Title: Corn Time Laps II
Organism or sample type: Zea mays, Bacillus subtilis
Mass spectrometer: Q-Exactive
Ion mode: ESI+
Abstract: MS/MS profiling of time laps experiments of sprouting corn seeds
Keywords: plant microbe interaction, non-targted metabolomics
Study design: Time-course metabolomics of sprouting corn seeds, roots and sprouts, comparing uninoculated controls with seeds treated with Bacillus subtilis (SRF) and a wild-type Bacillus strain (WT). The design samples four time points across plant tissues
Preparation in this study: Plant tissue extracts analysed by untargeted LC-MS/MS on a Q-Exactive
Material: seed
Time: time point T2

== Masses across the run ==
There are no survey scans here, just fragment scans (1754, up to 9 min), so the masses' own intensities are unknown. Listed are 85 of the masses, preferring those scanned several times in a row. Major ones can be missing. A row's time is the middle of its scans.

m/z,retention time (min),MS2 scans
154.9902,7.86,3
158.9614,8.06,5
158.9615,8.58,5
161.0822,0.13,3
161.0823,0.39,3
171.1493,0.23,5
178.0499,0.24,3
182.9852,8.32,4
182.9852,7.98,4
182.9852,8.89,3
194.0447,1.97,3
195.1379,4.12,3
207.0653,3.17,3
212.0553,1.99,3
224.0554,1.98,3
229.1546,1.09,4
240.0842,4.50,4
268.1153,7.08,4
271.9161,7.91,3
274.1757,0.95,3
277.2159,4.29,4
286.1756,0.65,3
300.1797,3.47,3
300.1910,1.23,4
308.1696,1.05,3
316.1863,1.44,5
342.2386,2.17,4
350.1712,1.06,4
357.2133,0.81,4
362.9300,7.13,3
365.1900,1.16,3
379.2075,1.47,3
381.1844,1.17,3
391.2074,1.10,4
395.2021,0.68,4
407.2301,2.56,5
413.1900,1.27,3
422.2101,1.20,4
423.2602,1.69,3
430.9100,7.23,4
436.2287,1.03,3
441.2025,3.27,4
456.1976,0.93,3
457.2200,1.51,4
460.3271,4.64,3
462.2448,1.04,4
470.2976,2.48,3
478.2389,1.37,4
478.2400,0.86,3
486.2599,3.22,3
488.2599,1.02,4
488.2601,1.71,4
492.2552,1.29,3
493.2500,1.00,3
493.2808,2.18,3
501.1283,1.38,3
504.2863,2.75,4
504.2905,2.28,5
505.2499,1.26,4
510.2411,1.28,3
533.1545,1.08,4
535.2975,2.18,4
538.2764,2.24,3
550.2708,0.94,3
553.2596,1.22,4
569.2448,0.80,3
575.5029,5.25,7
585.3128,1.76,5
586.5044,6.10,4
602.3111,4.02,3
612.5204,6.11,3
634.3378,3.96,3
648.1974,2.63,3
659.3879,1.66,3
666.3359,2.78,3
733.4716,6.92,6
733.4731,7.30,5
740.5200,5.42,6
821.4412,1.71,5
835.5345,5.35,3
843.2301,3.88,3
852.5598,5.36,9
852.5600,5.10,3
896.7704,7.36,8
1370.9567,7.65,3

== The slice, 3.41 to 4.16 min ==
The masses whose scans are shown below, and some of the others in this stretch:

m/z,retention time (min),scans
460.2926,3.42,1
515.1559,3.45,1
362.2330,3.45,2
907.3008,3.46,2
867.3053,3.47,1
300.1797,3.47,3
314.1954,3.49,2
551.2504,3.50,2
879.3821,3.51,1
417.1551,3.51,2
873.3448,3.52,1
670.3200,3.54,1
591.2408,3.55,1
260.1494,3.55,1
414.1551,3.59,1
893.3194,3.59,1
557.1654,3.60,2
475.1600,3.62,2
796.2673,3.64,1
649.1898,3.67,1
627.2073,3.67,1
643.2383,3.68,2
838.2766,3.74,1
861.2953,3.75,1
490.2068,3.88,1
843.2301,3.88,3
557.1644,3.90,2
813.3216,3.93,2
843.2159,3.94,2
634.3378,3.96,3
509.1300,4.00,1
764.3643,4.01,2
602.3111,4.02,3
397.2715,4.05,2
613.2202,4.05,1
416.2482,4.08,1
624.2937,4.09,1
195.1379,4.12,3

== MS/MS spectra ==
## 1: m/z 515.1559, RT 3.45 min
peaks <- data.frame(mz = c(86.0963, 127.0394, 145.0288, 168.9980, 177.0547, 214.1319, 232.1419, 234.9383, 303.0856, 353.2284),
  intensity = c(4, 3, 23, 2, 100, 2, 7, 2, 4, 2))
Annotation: Best ion formula, uncertain: C26H27O11+.
Peak formulas, by exact mass: m/z 145.0288 C9H5O2+; m/z 177.0547 C10H9O3+
Structure candidates for C26H28O12 [M+H-H2O]+, most likely first: COc1cc(C=CC(=O)OC2C(O)C(O)C(O)C(OC(=O)C=Cc3ccc(O)c(OC)c3)C2O)ccc1O 9%; COc1cc(C=CC(=O)OC2C(O)C(O)C(OC(=O)C=Cc3ccc(O)c(OC)c3)C(O)C2O)ccc1O 6%; not listed 85%

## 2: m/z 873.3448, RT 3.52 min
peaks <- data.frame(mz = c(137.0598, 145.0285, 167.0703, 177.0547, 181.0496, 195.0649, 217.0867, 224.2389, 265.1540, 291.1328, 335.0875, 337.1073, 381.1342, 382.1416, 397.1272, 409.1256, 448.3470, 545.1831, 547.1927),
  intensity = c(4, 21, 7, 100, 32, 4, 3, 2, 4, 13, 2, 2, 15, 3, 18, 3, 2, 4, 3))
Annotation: Best ion formula, uncertain: C46H53N2O15+.
Peak formulas, by exact mass: m/z 137.0598 C8H9O2+; m/z 145.0285 C9H5O2+; m/z 167.0703 C9H11O3+; m/z 177.0547 C10H9O3+; m/z 181.0496 C9H9O4+; m/z 291.1328 C15H19N2O4+; m/z 397.1272 C22H21O7+

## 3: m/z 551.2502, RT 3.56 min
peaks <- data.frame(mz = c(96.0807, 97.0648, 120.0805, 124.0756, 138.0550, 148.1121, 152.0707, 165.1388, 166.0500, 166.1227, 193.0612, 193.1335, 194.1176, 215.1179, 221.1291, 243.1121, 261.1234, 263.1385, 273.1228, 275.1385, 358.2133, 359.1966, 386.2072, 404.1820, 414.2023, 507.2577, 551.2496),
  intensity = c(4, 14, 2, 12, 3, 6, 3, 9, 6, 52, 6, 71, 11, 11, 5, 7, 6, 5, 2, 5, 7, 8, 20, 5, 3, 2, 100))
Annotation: Best ion formula, uncertain: C29H35N4O7+.
Peak formulas, by exact mass: m/z 96.0807 C6H10N+; m/z 97.0648 C6H9O+; m/z 124.0756 C7H10NO+; m/z 148.1121 C10H14N+; m/z 165.1388 C10H17N2+; m/z 166.0500 C8H8NO3+; m/z 166.1227 C10H16NO+; m/z 193.0612 C9H9N2O3+; m/z 193.1335 C11H17N2O+; m/z 194.1176 C11H16NO2+; m/z 215.1179 C13H15N2O+; m/z 221.1291 C12H17N2O2+; m/z 243.1121 C14H15N2O2+; m/z 261.1234 C14H17N2O3+; m/z 263.1385 C14H19N2O3+; m/z 275.1385 C15H19N2O3+; m/z 358.2133 C20H28N3O3+; m/z 359.1966 C20H27N2O4+; m/z 386.2072 C21H28N3O4+; m/z 404.1820 C20H26N3O6+; m/z 551.2496 precursor

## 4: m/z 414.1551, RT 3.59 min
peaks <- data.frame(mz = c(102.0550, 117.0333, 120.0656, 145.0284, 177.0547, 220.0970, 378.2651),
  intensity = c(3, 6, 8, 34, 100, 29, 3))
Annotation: Ion C22H24NO7+, likely [M+H]+ of C22H23NO7; structure open.
Peak formulas, by exact mass: m/z 117.0333 C8H5O+; m/z 120.0656 C4H10NO3+; m/z 145.0284 C9H5O2+; m/z 177.0547 C10H9O3+; m/z 220.0970 C12H14NO3+

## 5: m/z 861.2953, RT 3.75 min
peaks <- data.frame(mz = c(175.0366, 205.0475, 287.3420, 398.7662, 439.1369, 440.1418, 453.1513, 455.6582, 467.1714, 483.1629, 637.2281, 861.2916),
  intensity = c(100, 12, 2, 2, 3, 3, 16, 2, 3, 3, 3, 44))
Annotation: Best ion formula, uncertain: C43H50NaO17+.
Peak formulas, by exact mass: m/z 175.0366 C8H8NaO3+; m/z 205.0475 C9H10NaO4+; m/z 861.2916 precursor

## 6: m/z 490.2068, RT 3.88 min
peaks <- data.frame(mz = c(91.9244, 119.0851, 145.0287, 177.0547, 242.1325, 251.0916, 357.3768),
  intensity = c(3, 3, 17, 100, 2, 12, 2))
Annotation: Best ion formula, uncertain: C25H32NO9+.
Peak formulas, by exact mass: m/z 145.0287 C9H5O2+; m/z 177.0547 C10H9O3+; m/z 251.0916 C13H15O5+
Structure candidates for C25H28O9 [M+NH4]+, most likely first: C=CCc1ccc(OC2OC(COC(=O)C=Cc3ccc(O)c(OC)c3)C(O)C(O)C2O)cc1 (in silico) 13%; not listed 87%

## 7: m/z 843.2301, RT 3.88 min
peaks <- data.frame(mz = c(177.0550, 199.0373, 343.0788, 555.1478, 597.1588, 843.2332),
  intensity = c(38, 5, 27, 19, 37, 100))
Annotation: [M+Na]+ of C38H44O20; a weak lead is COc1cc(C=CC(=O)OCC2OC(COC(C)=O)(OC3OC(COC(C)=O)C(O)C(O)C3OC(C)=O)C(OC(=O)C=Cc3ccc(O)c(OC)c3)C2O)ccc1O or something close to it.
Peak formulas, by exact mass: m/z 177.0550 C10H9O3+; m/z 199.0373 C10H8NaO3+; m/z 343.0788 C16H16NaO7+; m/z 843.2332 precursor

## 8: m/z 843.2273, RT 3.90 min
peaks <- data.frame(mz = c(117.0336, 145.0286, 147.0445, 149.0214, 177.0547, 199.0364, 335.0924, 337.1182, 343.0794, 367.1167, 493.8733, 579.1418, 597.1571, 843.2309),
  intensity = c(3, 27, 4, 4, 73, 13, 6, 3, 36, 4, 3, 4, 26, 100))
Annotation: [M+Na]+ of C38H44O20; a weak lead is COc1cc(C=CC(=O)OCC2OC(COC(C)=O)(OC3OC(COC(C)=O)C(O)C(O)C3OC(C)=O)C(OC(=O)C=Cc3ccc(O)c(OC)c3)C2O)ccc1O or something close to it. Class: Carboxylic acids and derivatives. This scan alone may not settle the call.
Peak formulas, by exact mass: m/z 117.0336 C8H5O+; m/z 145.0286 C9H5O2+; m/z 147.0445 C9H7O2+; m/z 149.0214 C6H6NaO3+; m/z 177.0547 C10H9O3+; m/z 199.0364 C10H8NaO3+; m/z 335.0924 C20H15O5+; m/z 843.2309 precursor

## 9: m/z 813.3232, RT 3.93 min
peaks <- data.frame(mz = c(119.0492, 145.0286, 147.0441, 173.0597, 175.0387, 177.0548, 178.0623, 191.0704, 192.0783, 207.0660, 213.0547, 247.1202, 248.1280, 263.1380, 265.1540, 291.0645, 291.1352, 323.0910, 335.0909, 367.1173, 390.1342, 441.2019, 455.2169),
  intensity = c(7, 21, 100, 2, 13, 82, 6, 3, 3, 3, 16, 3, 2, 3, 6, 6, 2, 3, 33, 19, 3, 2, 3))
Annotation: Best ion formula, uncertain: C44H49N2O13+. Another ion of the same compound would help confirm this.
Peak formulas, by exact mass: m/z 119.0492 C8H7O+; m/z 145.0286 C9H5O2+; m/z 147.0441 C9H7O2+; m/z 175.0387 C10H7O3+; m/z 177.0548 C10H9O3+; m/z 213.0547 C13H9O3+; m/z 265.1540 C14H21N2O3+; m/z 291.0645 C18H11O4+; m/z 335.0909 C20H15O5+

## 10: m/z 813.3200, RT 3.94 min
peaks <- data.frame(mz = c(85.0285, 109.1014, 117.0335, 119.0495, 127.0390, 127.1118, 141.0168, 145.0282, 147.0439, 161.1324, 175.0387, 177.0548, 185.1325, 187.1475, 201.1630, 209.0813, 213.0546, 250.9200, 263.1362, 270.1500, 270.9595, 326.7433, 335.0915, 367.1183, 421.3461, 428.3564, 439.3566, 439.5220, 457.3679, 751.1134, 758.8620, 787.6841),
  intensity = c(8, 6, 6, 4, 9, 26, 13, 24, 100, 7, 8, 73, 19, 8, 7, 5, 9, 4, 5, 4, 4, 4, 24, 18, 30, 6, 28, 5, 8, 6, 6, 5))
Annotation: Best ion formula, uncertain: C44H49N2O13+. Another ion of the same compound would help confirm this.
Peak formulas, by exact mass: m/z 85.0285 C4H5O2+; m/z 109.1014 C8H13+; m/z 117.0335 C8H5O+; m/z 127.0390 C6H7O3+; m/z 127.1118 C8H15O+; m/z 145.0282 C9H5O2+; m/z 147.0439 C9H7O2+; m/z 161.1324 C12H17+; m/z 175.0387 C10H7O3+; m/z 177.0548 C10H9O3+; m/z 185.1325 C14H17+; m/z 187.1475 C14H19+; m/z 201.1630 C15H21+; m/z 209.0813 C11H13O4+; m/z 213.0546 C13H9O3+; m/z 270.1500 C17H20NO2+

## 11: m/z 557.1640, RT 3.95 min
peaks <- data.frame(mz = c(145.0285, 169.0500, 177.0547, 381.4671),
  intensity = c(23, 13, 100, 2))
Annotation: Ion C28H29O12+, likely [M+H-H2O]+ of C28H30O13; structure open. This scan alone may not settle the call.
Peak formulas, by exact mass: m/z 145.0285 C9H5O2+; m/z 169.0500 C8H9O4+; m/z 177.0547 C10H9O3+

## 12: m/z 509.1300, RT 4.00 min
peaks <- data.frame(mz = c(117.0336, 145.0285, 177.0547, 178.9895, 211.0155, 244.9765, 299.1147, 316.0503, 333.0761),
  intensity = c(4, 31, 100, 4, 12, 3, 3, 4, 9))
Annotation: Best ion formula, uncertain: C23H25O13+.
Peak formulas, by exact mass: m/z 145.0285 C9H5O2+; m/z 177.0547 C10H9O3+; m/z 333.0761 C20H13O5+

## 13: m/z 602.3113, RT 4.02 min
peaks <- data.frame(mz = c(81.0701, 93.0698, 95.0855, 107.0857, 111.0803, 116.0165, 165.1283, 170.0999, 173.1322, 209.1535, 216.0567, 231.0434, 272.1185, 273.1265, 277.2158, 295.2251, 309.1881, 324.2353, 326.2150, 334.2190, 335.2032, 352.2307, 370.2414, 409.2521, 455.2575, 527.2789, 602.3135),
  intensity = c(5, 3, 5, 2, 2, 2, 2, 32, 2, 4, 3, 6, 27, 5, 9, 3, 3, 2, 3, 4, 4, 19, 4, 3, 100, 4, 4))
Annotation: Best ion formula, uncertain: C28H48N3O9S+. This scan alone may not settle the call.
Peak formulas, by exact mass: m/z 81.0701 C6H9+; m/z 95.0855 C7H11+; m/z 170.0999 C9H16NS+; m/z 272.1185 C18H14N3+; m/z 277.2158 C18H29O2+; m/z 455.2575 C23H39N2O5S+; m/z 527.2789 C26H43N2O7S+ (C2H5NO2 lost); m/z 602.3135 precursor

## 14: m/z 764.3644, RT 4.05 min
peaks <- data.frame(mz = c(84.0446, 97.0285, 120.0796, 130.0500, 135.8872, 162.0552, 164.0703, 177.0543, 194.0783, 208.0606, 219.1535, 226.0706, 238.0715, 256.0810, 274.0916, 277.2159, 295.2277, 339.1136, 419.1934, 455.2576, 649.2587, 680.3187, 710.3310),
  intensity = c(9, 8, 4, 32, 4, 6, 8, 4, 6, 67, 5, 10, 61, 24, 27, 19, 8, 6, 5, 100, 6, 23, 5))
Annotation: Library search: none. Formula: undetermined. Fragments with one fitting formula: 130.0500 C5H8NO3+, 84.0446 C4H6NO+.

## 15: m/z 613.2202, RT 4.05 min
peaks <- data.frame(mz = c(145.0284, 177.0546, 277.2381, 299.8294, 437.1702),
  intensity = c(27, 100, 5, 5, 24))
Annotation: Best ion formula, uncertain: C34H33N2O9+.
Peak formulas, by exact mass: m/z 145.0284 C9H5O2+; m/z 177.0546 C10H9O3+; m/z 437.1702 C24H25N2O6+

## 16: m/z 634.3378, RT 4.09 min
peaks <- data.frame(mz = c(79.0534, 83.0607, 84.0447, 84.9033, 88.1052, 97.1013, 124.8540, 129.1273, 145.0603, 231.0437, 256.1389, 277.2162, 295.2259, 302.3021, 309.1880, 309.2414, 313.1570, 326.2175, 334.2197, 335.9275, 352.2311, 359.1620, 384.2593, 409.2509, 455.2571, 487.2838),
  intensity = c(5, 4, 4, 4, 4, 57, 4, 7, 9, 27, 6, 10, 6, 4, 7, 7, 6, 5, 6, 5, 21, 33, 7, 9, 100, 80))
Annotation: Ion C29H52N3O10S+, likely [M+H]+ of C29H51N3O10S; structure open.
Peak formulas, by exact mass: m/z 79.0534 C6H7+; m/z 83.0607 C4H7N2+; m/z 84.0447 C4H6NO+; m/z 97.1013 C7H13+; m/z 129.1273 C8H17O+; m/z 145.0603 C5H9N2O3+; m/z 256.1389 C9H22NO7+; m/z 277.2162 C18H29O2+; m/z 295.2259 C18H31O3+; m/z 309.1880 C18H29O2S+; m/z 309.2414 C19H33O3+; m/z 326.2175 C14H32NO7+; m/z 334.2197 C20H32NOS+; m/z 359.1620 C16H27N2O5S+; m/z 409.2509 C22H37N2O3S+; m/z 487.2838 C24H43N2O6S+

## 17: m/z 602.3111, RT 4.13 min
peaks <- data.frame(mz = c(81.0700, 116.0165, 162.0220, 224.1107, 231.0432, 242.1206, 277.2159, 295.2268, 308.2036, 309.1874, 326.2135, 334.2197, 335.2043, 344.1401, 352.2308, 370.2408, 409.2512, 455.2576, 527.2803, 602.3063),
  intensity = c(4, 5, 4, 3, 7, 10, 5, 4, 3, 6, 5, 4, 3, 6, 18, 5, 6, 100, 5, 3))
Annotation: Best ion formula, uncertain: C28H48N3O9S+. This scan alone may not settle the call.
Peak formulas, by exact mass: m/z 81.0700 C6H9+; m/z 116.0165 C4H6NOS+; m/z 242.1206 C12H20NO2S+; m/z 277.2159 C18H29O2+; m/z 309.1874 C18H29O2S+; m/z 334.2197 C20H32NOS+; m/z 370.2408 C20H36NO3S+; m/z 455.2576 C23H39N2O5S+; m/z 527.2803 C26H43N2O7S+ (C2H5NO2 lost); m/z 602.3063 precursor

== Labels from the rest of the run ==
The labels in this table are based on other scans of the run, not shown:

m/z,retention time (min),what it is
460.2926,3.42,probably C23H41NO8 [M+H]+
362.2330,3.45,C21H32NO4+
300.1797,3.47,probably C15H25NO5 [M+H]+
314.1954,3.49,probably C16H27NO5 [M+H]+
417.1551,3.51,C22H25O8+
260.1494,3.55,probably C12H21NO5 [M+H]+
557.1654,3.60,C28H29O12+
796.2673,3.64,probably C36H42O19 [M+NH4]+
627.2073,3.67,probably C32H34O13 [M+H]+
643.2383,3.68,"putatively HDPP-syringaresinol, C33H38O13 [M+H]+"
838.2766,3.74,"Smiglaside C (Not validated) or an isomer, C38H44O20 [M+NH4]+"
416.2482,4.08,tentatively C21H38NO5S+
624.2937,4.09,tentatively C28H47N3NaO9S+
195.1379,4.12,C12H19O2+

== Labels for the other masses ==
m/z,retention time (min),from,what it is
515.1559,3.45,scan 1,tentatively C26H27O11+
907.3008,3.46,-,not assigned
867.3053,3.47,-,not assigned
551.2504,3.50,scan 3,tentatively C29H35N4O7+
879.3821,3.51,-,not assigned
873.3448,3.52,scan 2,tentatively C46H53N2O15+
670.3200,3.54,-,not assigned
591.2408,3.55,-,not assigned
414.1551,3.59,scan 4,probably C22H23NO7 [M+H]+
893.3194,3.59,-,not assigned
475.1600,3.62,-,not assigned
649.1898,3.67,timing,probably [M+Na]+ of the molecule that gives 627.2073 (C32H34O13)
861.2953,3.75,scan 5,tentatively C43H50NaO17+
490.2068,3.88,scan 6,tentatively C25H32NO9+
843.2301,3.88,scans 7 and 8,"tentatively COc1cc(C=CC(=O)OCC2OC(COC(C)=O)(OC3OC(COC(C)=O)C(O)C(O)C3OC(C)=O)C(OC(=O)C=Cc3ccc(O)c(OC)c3)C2O)ccc1O or an isomer, C38H44O20 [M+Na]+"
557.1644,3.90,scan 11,probably C28H30O13 [M+H-H2O]+
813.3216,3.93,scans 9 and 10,tentatively C44H49N2O13+
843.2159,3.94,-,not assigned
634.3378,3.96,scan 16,probably C29H51N3O10S [M+H]+
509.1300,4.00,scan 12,tentatively C23H25O13+
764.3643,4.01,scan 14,not assigned
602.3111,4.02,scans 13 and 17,tentatively C28H48N3O9S+
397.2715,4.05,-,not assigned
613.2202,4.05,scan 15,tentatively C34H33N2O9+

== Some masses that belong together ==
- At 3.67 min, 2 masses probably come from one molecule, C32H34O13: 627.2073 [M+H]+ and 649.1898 [M+Na]+.